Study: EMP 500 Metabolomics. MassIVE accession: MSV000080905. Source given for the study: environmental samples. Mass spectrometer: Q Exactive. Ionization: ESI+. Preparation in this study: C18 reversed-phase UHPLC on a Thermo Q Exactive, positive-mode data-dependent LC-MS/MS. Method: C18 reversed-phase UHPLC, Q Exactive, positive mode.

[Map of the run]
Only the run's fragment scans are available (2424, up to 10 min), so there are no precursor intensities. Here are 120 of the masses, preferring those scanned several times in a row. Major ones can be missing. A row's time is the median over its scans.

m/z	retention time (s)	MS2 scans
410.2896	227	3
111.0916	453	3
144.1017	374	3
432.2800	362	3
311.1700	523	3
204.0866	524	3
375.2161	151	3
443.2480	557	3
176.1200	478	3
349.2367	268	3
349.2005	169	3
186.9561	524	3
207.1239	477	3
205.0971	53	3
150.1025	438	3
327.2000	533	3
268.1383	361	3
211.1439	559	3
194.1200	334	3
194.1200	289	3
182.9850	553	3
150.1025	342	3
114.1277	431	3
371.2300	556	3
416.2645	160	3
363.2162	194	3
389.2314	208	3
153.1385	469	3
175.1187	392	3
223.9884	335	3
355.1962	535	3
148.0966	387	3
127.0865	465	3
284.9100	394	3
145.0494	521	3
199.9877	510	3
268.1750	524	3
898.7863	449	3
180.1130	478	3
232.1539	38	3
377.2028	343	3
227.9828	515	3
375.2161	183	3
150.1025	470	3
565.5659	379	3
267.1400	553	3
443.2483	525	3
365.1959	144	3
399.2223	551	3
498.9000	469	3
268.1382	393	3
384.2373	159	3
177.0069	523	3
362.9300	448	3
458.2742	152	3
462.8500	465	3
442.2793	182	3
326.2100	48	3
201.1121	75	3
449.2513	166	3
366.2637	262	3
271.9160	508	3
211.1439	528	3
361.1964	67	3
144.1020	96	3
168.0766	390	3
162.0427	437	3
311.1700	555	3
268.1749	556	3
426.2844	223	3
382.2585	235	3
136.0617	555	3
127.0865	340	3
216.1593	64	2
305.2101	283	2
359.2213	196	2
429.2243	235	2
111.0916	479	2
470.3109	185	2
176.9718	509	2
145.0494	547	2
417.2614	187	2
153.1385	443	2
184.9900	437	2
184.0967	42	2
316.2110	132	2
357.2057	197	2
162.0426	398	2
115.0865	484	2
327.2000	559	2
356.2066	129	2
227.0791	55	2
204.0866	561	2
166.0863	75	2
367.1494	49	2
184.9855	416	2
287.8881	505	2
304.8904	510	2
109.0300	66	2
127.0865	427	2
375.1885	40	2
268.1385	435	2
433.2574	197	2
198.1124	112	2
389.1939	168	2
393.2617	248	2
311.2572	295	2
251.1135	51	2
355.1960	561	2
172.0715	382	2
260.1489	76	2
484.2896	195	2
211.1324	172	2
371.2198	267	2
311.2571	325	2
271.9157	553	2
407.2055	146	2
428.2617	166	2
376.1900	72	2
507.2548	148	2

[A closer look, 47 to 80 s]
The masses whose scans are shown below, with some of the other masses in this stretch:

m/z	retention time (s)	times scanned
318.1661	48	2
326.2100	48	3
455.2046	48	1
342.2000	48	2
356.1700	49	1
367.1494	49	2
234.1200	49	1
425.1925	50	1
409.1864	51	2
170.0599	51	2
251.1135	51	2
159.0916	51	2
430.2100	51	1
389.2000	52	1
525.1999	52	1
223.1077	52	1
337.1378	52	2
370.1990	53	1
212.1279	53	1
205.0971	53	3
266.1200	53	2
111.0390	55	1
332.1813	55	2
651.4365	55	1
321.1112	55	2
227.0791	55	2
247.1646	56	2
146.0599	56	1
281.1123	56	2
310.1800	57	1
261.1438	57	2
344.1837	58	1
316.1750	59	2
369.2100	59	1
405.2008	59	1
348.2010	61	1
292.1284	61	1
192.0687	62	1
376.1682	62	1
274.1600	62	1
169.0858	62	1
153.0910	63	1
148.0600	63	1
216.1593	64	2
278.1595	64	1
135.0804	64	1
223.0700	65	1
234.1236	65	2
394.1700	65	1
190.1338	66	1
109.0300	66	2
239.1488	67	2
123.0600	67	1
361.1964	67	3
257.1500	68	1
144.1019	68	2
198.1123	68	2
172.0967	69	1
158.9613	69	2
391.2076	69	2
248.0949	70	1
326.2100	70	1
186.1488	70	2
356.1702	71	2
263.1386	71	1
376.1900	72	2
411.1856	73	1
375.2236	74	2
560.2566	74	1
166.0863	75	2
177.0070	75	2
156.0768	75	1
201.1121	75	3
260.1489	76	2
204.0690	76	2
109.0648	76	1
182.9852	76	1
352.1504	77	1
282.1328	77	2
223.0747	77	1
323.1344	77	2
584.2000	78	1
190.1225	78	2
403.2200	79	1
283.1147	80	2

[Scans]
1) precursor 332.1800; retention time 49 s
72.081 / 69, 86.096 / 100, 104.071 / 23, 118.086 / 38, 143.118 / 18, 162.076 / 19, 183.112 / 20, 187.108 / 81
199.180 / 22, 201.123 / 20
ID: Likely formula C14H25N3O6 ([M+H]+, ion C14H26N3O6+).
Peak assignments:
  72.081: C4H10N+
  86.096: C5H12N+
  104.071: C4H10NO2+
  118.086: C5H12NO2+
  143.118: C7H15N2O+
  162.076: C6H12NO4+
  183.112: C9H15N2O2+
  187.108: C8H15N2O3+
  199.180: C11H23N2O+
  201.123: C9H17N2O3+
Candidates for C14H25N3O6 [M+H]+, with the chance of each:
  Asp-Val-Val, CC(C)C(NC(=O)C(NC(=O)C(N)CC(=O)O)C(C)C)C(=O)O, p=0.14
  other, p=0.86

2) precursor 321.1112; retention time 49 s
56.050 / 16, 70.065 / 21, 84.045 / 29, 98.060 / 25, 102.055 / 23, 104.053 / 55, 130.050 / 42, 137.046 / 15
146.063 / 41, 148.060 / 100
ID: Likely formula C12H20N2O6S ([M+H]+, ion C12H21N2O6S+).
Peak assignments:
  56.050: C3H6N+
  70.065: C4H8N+
  84.045: C4H6NO+
  98.060: C5H8NO+
  102.055: C4H8NO2+
  104.053: C4H10NS+
  130.050: C5H8NO3+
  146.063: C6H12NOS+
  148.060: C5H10NO4+
Candidates for C12H20N2O6S [M+H]+, with the chance of each:
  CSCCC(NC(C)=O)C(=O)NC(CCC(=O)O)C(=O)O (in silico), p=0.23
  other, p=0.77

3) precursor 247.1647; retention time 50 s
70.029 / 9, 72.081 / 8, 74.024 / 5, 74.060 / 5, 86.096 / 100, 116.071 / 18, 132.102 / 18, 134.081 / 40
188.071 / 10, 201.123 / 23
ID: Ion formula C11H23N2O4+; adduct and structure open.
Peak assignments:
  70.029: C3H4NO+
  72.081: C4H10N+
  74.024: C2H4NO2+
  74.060: C3H8NO+
  86.096: C5H12N+
  116.071: C5H10NO2+
  132.102: C6H14NO2+
  134.081: C5H12NO3+
  201.123: C9H17N2O3+

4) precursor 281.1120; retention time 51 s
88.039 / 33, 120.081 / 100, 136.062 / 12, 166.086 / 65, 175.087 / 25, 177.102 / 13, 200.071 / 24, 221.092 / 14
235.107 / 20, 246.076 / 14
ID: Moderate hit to Asp-Phe, NC(CC(=O)O)C(=O)NC(Cc1ccccc1)C(=O)O; C13H16N2O5 as [M+H]+. The formula is firmer than the structure.
Peak assignments:
  88.039: C3H6NO2+
  120.081: C8H10N+
  166.086: C9H12NO2+
  175.087: C10H11N2O+
  200.071: C12H10NO2+
  221.092: C11H13N2O3+
  235.107: C12H15N2O3+
  246.076: C13H12NO4+

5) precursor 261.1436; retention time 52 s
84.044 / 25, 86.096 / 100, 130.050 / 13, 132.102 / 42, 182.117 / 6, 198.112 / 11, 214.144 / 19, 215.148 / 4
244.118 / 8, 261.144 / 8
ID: Neutral formula C11H20N2O5 ([M+H]+); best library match gamma-Glutamylleucine, SMILES CC(C)CC(NC(=O)CCC(N)C(=O)O)C(=O)O. Isomers are not excluded.
Peak assignments:
  84.044: C4H6NO+
  86.096: C5H12N+
  130.050: C5H8NO3+
  132.102: C6H14NO2+
  198.112: C10H16NO3+
  244.118: C11H18NO5+
  261.144: C11H21N2O5+ precursor

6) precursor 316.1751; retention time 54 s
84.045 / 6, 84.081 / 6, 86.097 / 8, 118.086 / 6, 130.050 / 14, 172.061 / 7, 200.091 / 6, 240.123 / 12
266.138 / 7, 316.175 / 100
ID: Ion formula probably C15H26NO6+.
Peak assignments:
  84.045: C4H6NO+
  84.081: C5H10N+
  86.097: C5H12N+
  118.086: C5H12NO2+
  130.050: C5H8NO3+
  172.061: C7H10NO4+
  200.091: C9H14NO4+
  240.123: C12H18NO4+
  266.138: C14H20NO4+
  316.175: C15H26NO6+ precursor

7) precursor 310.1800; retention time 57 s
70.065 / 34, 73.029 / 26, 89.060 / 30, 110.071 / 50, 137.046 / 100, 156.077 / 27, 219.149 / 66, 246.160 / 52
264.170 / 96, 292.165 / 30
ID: By mass alone: 110.071 C5H8N3+, 89.060 C4H9O2+, 73.029 C3H5O2+, 70.065 C4H8N+. Commonly read as 110.071 (histidine immonium), 89.060 (polyethylene glycol unit), 70.065 (proline immonium), though other structures fit. Formula: undetermined. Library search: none.

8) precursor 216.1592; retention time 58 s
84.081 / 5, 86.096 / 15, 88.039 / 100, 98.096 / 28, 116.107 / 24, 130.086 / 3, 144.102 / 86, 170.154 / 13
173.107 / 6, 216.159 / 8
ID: Likely formula C11H21NO3 ([M+H]+, ion C11H22NO3+).
Peak assignments:
  84.081: C5H10N+
  86.096: C5H12N+
  88.039: C3H6NO2+
  98.096: C6H12N+
  116.107: C6H14NO+
  144.102: C7H14NO2+
  170.154: C10H20NO+
  216.159: C11H22NO3+ precursor

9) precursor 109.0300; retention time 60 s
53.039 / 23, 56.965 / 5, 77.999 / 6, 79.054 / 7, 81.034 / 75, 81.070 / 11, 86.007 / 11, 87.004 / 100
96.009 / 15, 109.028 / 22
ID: Likely formula C6H4O2 ([M+H]+, ion C6H5O2+).

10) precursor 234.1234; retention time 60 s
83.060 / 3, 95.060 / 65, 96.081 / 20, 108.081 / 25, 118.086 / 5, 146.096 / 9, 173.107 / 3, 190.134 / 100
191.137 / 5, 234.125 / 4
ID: Ion formula probably C12H16N3O2+.
Peak assignments:
  95.060: C5H7N2+
  96.081: C6H10N+
  108.081: C7H10N+
  118.086: C5H12NO2+
  146.096: C10H12N+
  190.134: C11H16N3+
  234.125: C12H16N3O2+ precursor

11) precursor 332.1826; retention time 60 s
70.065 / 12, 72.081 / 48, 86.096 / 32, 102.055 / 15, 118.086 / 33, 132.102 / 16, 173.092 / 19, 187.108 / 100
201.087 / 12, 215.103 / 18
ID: [M+H]+ of C14H25N3O6; a weak lead is Asp-Val-Val, CC(C)C(NC(=O)C(NC(=O)C(N)CC(=O)O)C(C)C)C(=O)O or something close to it.
Peak assignments:
  70.065: C4H8N+
  72.081: C4H10N+
  86.096: C5H12N+
  102.055: C4H8NO2+
  118.086: C5H12NO2+
  132.102: C6H14NO2+
  173.092: C7H13N2O3+
  187.108: C8H15N2O3+
  201.087: C8H13N2O4+
  215.103: C9H15N2O4+

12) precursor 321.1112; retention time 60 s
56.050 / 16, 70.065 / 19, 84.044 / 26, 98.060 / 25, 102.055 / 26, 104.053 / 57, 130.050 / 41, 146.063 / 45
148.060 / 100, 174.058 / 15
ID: Likely formula C12H20N2O6S ([M+H]+, ion C12H21N2O6S+). Class: Carboxylic acids and derivatives.
Peak assignments:
  56.050: C3H6N+
  70.065: C4H8N+
  84.044: C4H6NO+
  98.060: C5H8NO+
  102.055: C4H8NO2+
  104.053: C4H10NS+
  130.050: C5H8NO3+
  146.063: C6H12NOS+
  148.060: C5H10NO4+
  174.058: C7H12NO2S+
Candidates for C12H20N2O6S [M+H]+, with the chance of each:
  CSCCC(NC(C)=O)C(=O)NC(CCC(=O)O)C(=O)O (in silico), p=0.23
  other, p=0.77

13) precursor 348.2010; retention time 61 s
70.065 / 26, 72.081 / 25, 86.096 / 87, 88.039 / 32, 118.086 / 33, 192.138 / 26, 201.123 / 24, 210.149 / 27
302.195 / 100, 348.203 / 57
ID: Best formula C16H29NO7 as [M+H]+; not identified further.
Peak assignments:
  70.065: C4H8N+
  72.081: C4H10N+
  86.096: C5H12N+
  88.039: C3H6NO2+
  118.086: C5H12NO2+
  210.149: C12H20NO2+
  302.195: C15H28NO5+
  348.203: C16H30NO7+ precursor

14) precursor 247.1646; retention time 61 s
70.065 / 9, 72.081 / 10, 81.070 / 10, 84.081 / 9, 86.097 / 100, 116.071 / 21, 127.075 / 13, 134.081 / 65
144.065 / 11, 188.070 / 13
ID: Likely formula C11H22N2O4 ([M+H]+, ion C11H23N2O4+). Class: Carboxylic acids and derivatives.
Peak assignments:
  70.065: C4H8N+
  72.081: C4H10N+
  81.070: C6H9+
  84.081: C5H10N+
  86.097: C5H12N+
  116.071: C5H10NO2+
  127.075: C7H11O2+
  134.081: C5H12NO3+
  144.065: C6H10NO3+

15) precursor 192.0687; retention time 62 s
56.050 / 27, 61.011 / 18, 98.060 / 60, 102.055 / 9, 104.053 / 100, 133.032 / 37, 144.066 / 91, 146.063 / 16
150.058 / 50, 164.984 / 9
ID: Neutral formula C7H13NO3S ([M+H]+); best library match N-acetyl-dl-methionine, SMILES CSCCC(N=C(C)O)C(=O)O. The spectrum does not separate it from CCCC(=O)NC(CS)C(=O)O.
Peak assignments:
  56.050: C3H6N+
  61.011: C2H5S+
  98.060: C5H8NO+
  102.055: C4H8NO2+
  104.053: C4H10NS+
  133.032: C5H9O2S+
  144.066: C6H10NO3+
  146.063: C6H12NOS+
  150.058: C5H12NO2S+

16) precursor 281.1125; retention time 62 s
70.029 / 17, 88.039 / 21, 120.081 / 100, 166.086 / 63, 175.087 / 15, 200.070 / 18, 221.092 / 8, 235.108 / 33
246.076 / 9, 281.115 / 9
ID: Putatively Asp-Phe (C13H16N2O5, [M+H]+): O=C(NC(Cc1ccccc1)C(=O)O)C(N)CC(=O)O No standard was run, so an isomer is possible.
Peak assignments:
  70.029: C3H4NO+
  88.039: C3H6NO2+
  120.081: C8H10N+ phenylalanine immonium
  166.086: C9H12NO2+ (*NC(Cc1ccccc1)C(=O)O)
  175.087: C10H11N2O+
  200.070: C12H10NO2+
  221.092: C11H13N2O3+ (*C(N)C(=O)NC(Cc1ccccc1)C(=O)O)
  235.108: C12H15N2O3+
  246.076: C13H12NO4+
  281.115: C13H17N2O5+ precursor

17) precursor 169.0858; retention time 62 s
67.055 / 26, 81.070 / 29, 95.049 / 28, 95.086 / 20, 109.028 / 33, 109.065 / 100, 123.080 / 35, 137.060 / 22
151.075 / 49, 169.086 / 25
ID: Likely formula C9H12O3 ([M+H]+, ion C9H13O3+).
Peak assignments:
  67.055: C5H7+
  81.070: C6H9+
  95.049: C6H7O+
  95.086: C7H11+
  109.028: C6H5O2+
  109.065: C7H9O+
  123.080: C8H11O+
  137.060: C8H9O2+
  151.075: C9H11O2+
  169.086: C9H13O3+ precursor

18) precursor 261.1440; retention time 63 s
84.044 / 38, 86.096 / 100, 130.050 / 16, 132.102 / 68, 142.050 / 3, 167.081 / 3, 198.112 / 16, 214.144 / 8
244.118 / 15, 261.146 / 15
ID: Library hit: gamma-Glutamylleucine; C11H20N2O5; [M+H]+; CC(C)CC(NC(=O)CCC(N)C(=O)O)C(=O)O. Regioisomers cannot be ruled out by MS2.
Peak assignments:
  84.044: C4H6NO+
  86.096: C5H12N+
  130.050: C5H8NO3+
  132.102: C6H14NO2+
  142.050: C6H8NO3+
  198.112: C10H16NO3+
  244.118: C11H18NO5+
  261.146: C11H21N2O5+ precursor

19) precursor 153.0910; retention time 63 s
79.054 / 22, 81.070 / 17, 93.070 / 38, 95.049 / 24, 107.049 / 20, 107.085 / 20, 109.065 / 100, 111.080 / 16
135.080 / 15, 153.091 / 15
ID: Ion formula C9H13O2+; adduct and structure open.
Peak assignments:
  79.054: C6H7+
  81.070: C6H9+
  93.070: C7H9+
  95.049: C6H7O+
  107.049: C7H7O+
  107.085: C8H11+
  109.065: C7H9O+
  111.080: C7H11O+
  135.080: C9H11O+
  153.091: C9H13O2+ precursor

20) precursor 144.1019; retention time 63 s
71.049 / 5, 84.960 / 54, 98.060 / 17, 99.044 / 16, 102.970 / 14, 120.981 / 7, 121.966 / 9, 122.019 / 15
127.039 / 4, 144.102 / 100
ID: Ion formula probably C7H14NO2+.

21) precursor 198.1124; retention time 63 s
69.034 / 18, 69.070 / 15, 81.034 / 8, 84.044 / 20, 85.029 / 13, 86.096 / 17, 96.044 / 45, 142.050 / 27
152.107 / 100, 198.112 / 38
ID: Ion formula C10H16NO3+; adduct and structure open.
Peak assignments:
  69.034: C4H5O+
  69.070: C5H9+
  81.034: C5H5O+
  84.044: C4H6NO+
  85.029: C4H5O2+
  86.096: C5H12N+
  96.044: C5H6NO+
  142.050: C6H8NO3+
  152.107: C9H14NO+
  198.112: C10H16NO3+ precursor

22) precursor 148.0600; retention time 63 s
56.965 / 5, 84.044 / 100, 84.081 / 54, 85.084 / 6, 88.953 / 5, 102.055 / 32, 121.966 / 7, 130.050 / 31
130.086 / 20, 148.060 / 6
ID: Level 3: C5H9NO4 | [M+H]+ | glutamic acid or isomer | NC(CCC(=O)O)C(=O)O.
Peak assignments:
  84.044: C4H6NO+
  102.055: C4H8NO2+
  130.050: C5H8NO3+
  148.060: C5H10NO4+ precursor

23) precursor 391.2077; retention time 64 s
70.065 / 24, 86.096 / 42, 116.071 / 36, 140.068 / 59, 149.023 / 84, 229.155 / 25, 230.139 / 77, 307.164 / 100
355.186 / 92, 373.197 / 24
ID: Likely formula C17H30N2O8 ([M+H]+, ion C17H31N2O8+). Class: Carboxylic acids and derivatives. This scan alone may not settle the call.
Peak assignments:
  70.065: C4H8N+
  86.096: C5H12N+
  116.071: C5H10NO2+
  149.023: C8H5O3+
  229.155: C11H21N2O3+
  230.139: C11H20NO4+
  307.164: C16H23N2O4+
  355.186: C17H27N2O6+
  373.197: C17H29N2O7+
Candidates for C17H30N2O8 [M+H]+, with the chance of each:
  CC(C)CC(NCC(=O)C(O)C(O)C(O)CO)C(=O)N1CCCC1C(=O)O (in silico), p=0.12
  other, p=0.88

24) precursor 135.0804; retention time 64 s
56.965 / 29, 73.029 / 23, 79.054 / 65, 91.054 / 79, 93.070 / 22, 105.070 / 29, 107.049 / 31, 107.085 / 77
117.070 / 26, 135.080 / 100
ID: Formula only (level 4): ion C9H11O+; adduct uncertain.
Peak assignments:
  79.054: C6H7+
  91.054: C7H7+
  93.070: C7H9+
  105.070: C8H9+
  107.049: C7H7O+
  107.085: C8H11+
  117.070: C9H9+
  135.080: C9H11O+ precursor

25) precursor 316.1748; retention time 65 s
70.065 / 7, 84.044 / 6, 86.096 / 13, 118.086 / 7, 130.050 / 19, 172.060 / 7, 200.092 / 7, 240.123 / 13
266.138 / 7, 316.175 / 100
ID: Ion formula probably C15H26NO6+.
Peak assignments:
  70.065: C4H8N+
  84.044: C4H6NO+
  86.096: C5H12N+
  118.086: C5H12NO2+
  130.050: C5H8NO3+
  172.060: C7H10NO4+
  200.092: C9H14NO4+
  240.123: C12H18NO4+
  266.138: C14H20NO4+
  316.175: C15H26NO6+ precursor

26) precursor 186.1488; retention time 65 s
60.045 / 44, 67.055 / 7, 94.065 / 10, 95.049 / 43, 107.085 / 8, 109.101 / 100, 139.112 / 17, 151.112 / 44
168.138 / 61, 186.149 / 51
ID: Ion formula C10H20NO2+; adduct and structure open.
Peak assignments:
  60.045: C2H6NO+
  67.055: C5H7+
  94.065: C6H8N+
  95.049: C6H7O+
  107.085: C8H11+
  109.101: C8H13+
  139.112: C9H15O+
  151.112: C10H15O+
  168.138: C10H18NO+
  186.149: C10H20NO2+ precursor

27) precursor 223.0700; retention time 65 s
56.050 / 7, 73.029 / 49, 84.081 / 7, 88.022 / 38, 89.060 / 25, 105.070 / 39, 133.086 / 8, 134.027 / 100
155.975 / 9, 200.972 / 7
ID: By mass alone: 89.060 C4H9O2+, 84.081 C5H10N+, 73.029 C3H5O2+, 56.050 C3H6N+. Commonly read as 89.060 (polyethylene glycol unit), though other structures fit. Formula: undetermined. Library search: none.

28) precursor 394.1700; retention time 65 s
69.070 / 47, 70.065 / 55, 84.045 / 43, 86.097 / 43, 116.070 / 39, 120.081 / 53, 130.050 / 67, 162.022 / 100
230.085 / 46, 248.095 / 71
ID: Losses from the precursor: C12H20O10 to 70.065. By mass alone: 130.050 C5H8NO3+, 120.081 C8H10N+, 116.070 C5H10NO2+, 86.097 C5H12N+, 84.045 C4H6NO+, 70.065 C4H8N+, 69.070 C5H9+. Commonly read as 120.081 (phenylalanine immonium), 86.097 (leucine or isoleucine immonium), 84.045 (glutamate or glutamine fragment), though other structures fit. Formula: undetermined. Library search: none.

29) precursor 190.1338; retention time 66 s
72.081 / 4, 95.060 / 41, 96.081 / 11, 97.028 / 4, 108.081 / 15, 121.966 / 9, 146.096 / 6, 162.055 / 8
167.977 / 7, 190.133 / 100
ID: Likely formula C11H15N3 ([M+H]+, ion C11H16N3+).
Peak assignments:
  72.081: C4H10N+
  95.060: C5H7N2+
  96.081: C6H10N+
  108.081: C7H10N+
  146.096: C10H12N+
  190.133: C11H16N3+ precursor

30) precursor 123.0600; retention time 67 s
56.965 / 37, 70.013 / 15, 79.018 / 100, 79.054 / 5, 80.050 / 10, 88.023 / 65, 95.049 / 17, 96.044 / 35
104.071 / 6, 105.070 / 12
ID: Losses from the precursor: H2O + NH3 to 88.023. Formula: undetermined. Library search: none.

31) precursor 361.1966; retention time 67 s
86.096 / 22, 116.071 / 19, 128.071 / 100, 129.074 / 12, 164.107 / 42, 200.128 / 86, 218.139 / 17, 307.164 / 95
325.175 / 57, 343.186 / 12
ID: Ion formula probably C16H29N2O7+.
Peak assignments:
  86.096: C5H12N+
  116.071: C5H10NO2+
  128.071: C6H10NO2+
  164.107: C10H14NO+
  200.128: C10H18NO3+
  218.139: C10H20NO4+
  307.164: C16H23N2O4+
  325.175: C16H25N2O5+
  343.186: C16H27N2O6+

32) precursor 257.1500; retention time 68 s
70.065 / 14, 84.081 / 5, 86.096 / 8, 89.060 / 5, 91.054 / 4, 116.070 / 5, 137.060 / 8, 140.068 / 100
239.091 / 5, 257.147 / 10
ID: By mass alone: 116.070 C5H10NO2+, 89.060 C4H9O2+, 86.096 C5H12N+, 84.081 C5H10N+, 70.065 C4H8N+. Formula: undetermined. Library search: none.

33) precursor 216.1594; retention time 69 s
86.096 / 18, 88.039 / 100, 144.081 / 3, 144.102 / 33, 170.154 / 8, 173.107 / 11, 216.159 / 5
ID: Likely formula C11H21NO3 ([M+H]+, ion C11H22NO3+).
Peak assignments:
  86.096: C5H12N+
  88.039: C3H6NO2+
  144.102: C7H14NO2+
  170.154: C10H20NO+
  216.159: C11H22NO3+ precursor

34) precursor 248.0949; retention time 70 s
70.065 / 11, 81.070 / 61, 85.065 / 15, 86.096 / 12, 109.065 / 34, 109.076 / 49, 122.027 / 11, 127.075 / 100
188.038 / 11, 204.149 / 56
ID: Likely formula C10H17NO4S ([M+H]+, ion C10H18NO4S+).
Peak assignments:
  70.065: C4H8N+
  81.070: C6H9+
  85.065: C5H9O+
  86.096: C5H12N+
  109.065: C7H9O+
  122.027: C3H8NO2S+
  127.075: C7H11O2+
  188.038: C7H10NO3S+

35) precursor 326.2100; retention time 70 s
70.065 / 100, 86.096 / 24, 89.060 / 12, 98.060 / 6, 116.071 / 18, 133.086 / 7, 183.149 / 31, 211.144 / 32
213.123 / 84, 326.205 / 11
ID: By mass alone: 133.086 C6H13O3+, 116.071 C5H10NO2+, 89.060 C4H9O2+, 86.096 C5H12N+, 70.065 C4H8N+. Commonly read as 86.096 (leucine or isoleucine immonium), 70.065 (proline immonium), though other structures fit. Formula candidates: C13H32N3O4S+, score 0.12. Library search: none.

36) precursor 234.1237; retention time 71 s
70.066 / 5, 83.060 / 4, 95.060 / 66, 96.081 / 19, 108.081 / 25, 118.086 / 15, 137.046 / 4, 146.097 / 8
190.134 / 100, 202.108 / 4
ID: Ion formula probably C12H16N3O2+.
Peak assignments:
  70.066: C4H8N+
  95.060: C5H7N2+
  96.081: C6H10N+
  108.081: C7H10N+
  118.086: C5H12NO2+
  146.097: C10H12N+
  190.134: C11H16N3+

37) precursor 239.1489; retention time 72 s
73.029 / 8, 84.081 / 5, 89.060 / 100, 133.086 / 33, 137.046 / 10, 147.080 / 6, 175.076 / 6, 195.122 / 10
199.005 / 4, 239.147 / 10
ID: Likely formula C10H22O6 ([M+H]+, ion C10H23O6+). Class: Organooxygen compounds.
Peak assignments:
  73.029: C3H5O2+
  89.060: C4H9O2+
  133.086: C6H13O3+
  195.122: C8H19O5+
  239.147: C10H23O6+ precursor

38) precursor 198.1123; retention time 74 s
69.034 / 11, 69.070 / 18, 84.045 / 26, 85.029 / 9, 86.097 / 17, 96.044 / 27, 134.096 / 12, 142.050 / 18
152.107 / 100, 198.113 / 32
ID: Ion formula C10H16NO3+; adduct and structure open.
Peak assignments:
  69.034: C4H5O+
  69.070: C5H9+
  84.045: C4H6NO+
  85.029: C4H5O2+
  86.097: C5H12N+
  96.044: C5H6NO+
  134.096: C9H12N+
  142.050: C6H8NO3+
  152.107: C9H14NO+
  198.113: C10H16NO3+ precursor

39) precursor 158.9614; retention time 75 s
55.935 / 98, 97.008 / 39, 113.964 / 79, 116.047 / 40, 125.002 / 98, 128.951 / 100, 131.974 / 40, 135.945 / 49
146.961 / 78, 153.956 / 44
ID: Likely salt cluster ion.

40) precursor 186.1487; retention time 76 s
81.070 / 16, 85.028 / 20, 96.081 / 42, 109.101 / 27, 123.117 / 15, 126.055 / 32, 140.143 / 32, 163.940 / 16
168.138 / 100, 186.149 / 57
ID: Ion formula C10H20NO2+; adduct and structure open.
Peak assignments:
  81.070: C6H9+
  85.028: C4H5O2+
  96.081: C6H10N+
  109.101: C8H13+
  123.117: C9H15+
  140.143: C9H18N+
  168.138: C10H18NO+
  186.149: C10H20NO2+ precursor

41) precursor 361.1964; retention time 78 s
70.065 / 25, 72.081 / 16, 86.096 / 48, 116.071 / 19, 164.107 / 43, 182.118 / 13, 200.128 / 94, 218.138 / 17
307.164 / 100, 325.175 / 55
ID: Likely formula C16H28N2O7 ([M+H]+, ion C16H29N2O7+). Class: Carboxylic acids and derivatives.
Peak assignments:
  70.065: C4H8N+
  72.081: C4H10N+
  86.096: C5H12N+
  116.071: C5H10NO2+
  164.107: C10H14NO+
  182.118: C10H16NO2+
  200.128: C10H18NO3+
  218.138: C10H20NO4+
  307.164: C16H23N2O4+
  325.175: C16H25N2O5+

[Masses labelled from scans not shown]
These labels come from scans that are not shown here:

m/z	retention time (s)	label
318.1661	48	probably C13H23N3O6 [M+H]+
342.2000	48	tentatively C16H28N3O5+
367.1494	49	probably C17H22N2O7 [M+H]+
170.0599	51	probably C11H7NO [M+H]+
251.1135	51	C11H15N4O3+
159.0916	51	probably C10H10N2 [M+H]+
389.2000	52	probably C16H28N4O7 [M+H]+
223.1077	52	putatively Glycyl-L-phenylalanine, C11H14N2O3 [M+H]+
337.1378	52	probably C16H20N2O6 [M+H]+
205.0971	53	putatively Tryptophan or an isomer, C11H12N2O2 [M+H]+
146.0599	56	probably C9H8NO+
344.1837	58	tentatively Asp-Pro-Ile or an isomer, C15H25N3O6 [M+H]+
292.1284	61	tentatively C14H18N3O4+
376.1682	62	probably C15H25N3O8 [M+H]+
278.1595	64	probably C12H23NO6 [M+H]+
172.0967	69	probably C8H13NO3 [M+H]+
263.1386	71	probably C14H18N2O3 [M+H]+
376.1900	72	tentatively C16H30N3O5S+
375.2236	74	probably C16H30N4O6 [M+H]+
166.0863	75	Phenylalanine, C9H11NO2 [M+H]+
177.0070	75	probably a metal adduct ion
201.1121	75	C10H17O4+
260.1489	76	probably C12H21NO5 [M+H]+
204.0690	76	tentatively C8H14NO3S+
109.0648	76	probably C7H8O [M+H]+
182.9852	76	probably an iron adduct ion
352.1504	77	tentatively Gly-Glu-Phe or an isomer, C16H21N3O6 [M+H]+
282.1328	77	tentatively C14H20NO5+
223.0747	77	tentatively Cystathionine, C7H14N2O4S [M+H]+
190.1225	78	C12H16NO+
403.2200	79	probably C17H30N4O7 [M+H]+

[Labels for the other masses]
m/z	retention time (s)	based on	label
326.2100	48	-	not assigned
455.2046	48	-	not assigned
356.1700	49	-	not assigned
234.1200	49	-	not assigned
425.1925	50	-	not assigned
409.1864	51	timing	probably [2M+H]+ of the molecule that gives 205.0971 (putatively Tryptophan or an isomer)
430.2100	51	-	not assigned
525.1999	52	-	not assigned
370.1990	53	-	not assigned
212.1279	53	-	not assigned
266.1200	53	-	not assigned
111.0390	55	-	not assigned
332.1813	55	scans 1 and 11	tentatively Asp-Val-Val or an isomer, C14H25N3O6 [M+H]+
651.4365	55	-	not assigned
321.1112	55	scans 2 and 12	probably C12H20N2O6S [M+H]+
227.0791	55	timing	probably [M+Na]+ of the molecule that gives 205.0971 (putatively Tryptophan or an isomer)
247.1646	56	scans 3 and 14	probably C11H22N2O4 [M+H]+
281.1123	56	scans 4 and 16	putatively Asp-Phe, C13H16N2O5 [M+H]+
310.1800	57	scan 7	not assigned
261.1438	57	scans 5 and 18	putatively gamma-Glutamylleucine or an isomer, C11H20N2O5 [M+H]+
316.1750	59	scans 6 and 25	tentatively C15H26NO6+
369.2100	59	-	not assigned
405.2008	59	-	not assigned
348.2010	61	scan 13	probably C16H29NO7 [M+H]+
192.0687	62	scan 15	putatively N-acetyl-dl-methionine or an isomer, C7H13NO3S [M+H]+
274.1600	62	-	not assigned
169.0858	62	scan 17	probably C9H12O3 [M+H]+
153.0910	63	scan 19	C9H13O2+
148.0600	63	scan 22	tentatively glutamic acid or an isomer, C5H9NO4 [M+H]+
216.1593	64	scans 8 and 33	probably C11H21NO3 [M+H]+
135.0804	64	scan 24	C9H11O+
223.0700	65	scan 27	not assigned
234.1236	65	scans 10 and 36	tentatively C12H16N3O2+
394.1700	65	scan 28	not assigned
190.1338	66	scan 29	probably C11H15N3 [M+H]+
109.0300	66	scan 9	probably C6H4O2 [M+H]+
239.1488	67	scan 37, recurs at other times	probably C10H22O6 [M+H]+ (perhaps background, or a peak's tail)
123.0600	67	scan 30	not assigned
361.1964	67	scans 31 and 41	probably C16H28N2O7 [M+H]+
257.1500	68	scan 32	not assigned
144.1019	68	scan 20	tentatively C7H14NO2+
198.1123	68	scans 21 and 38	C10H16NO3+
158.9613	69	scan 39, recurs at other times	probably a salt cluster ion (perhaps background, or a peak's tail)
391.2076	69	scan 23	probably C17H30N2O8 [M+H]+
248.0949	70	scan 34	probably C10H17NO4S [M+H]+
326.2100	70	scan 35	not assigned
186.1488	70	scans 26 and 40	C10H20NO2+
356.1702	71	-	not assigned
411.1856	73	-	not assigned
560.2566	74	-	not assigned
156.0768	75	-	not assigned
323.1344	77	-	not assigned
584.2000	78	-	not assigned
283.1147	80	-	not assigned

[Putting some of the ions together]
- At 53 s, 3 masses probably come from one molecule, putatively Tryptophan or an isomer (C11H12N2O2): 205.0971 [M+H]+, 227.0791 [M+Na]+ and 409.1864 [2M+H]+.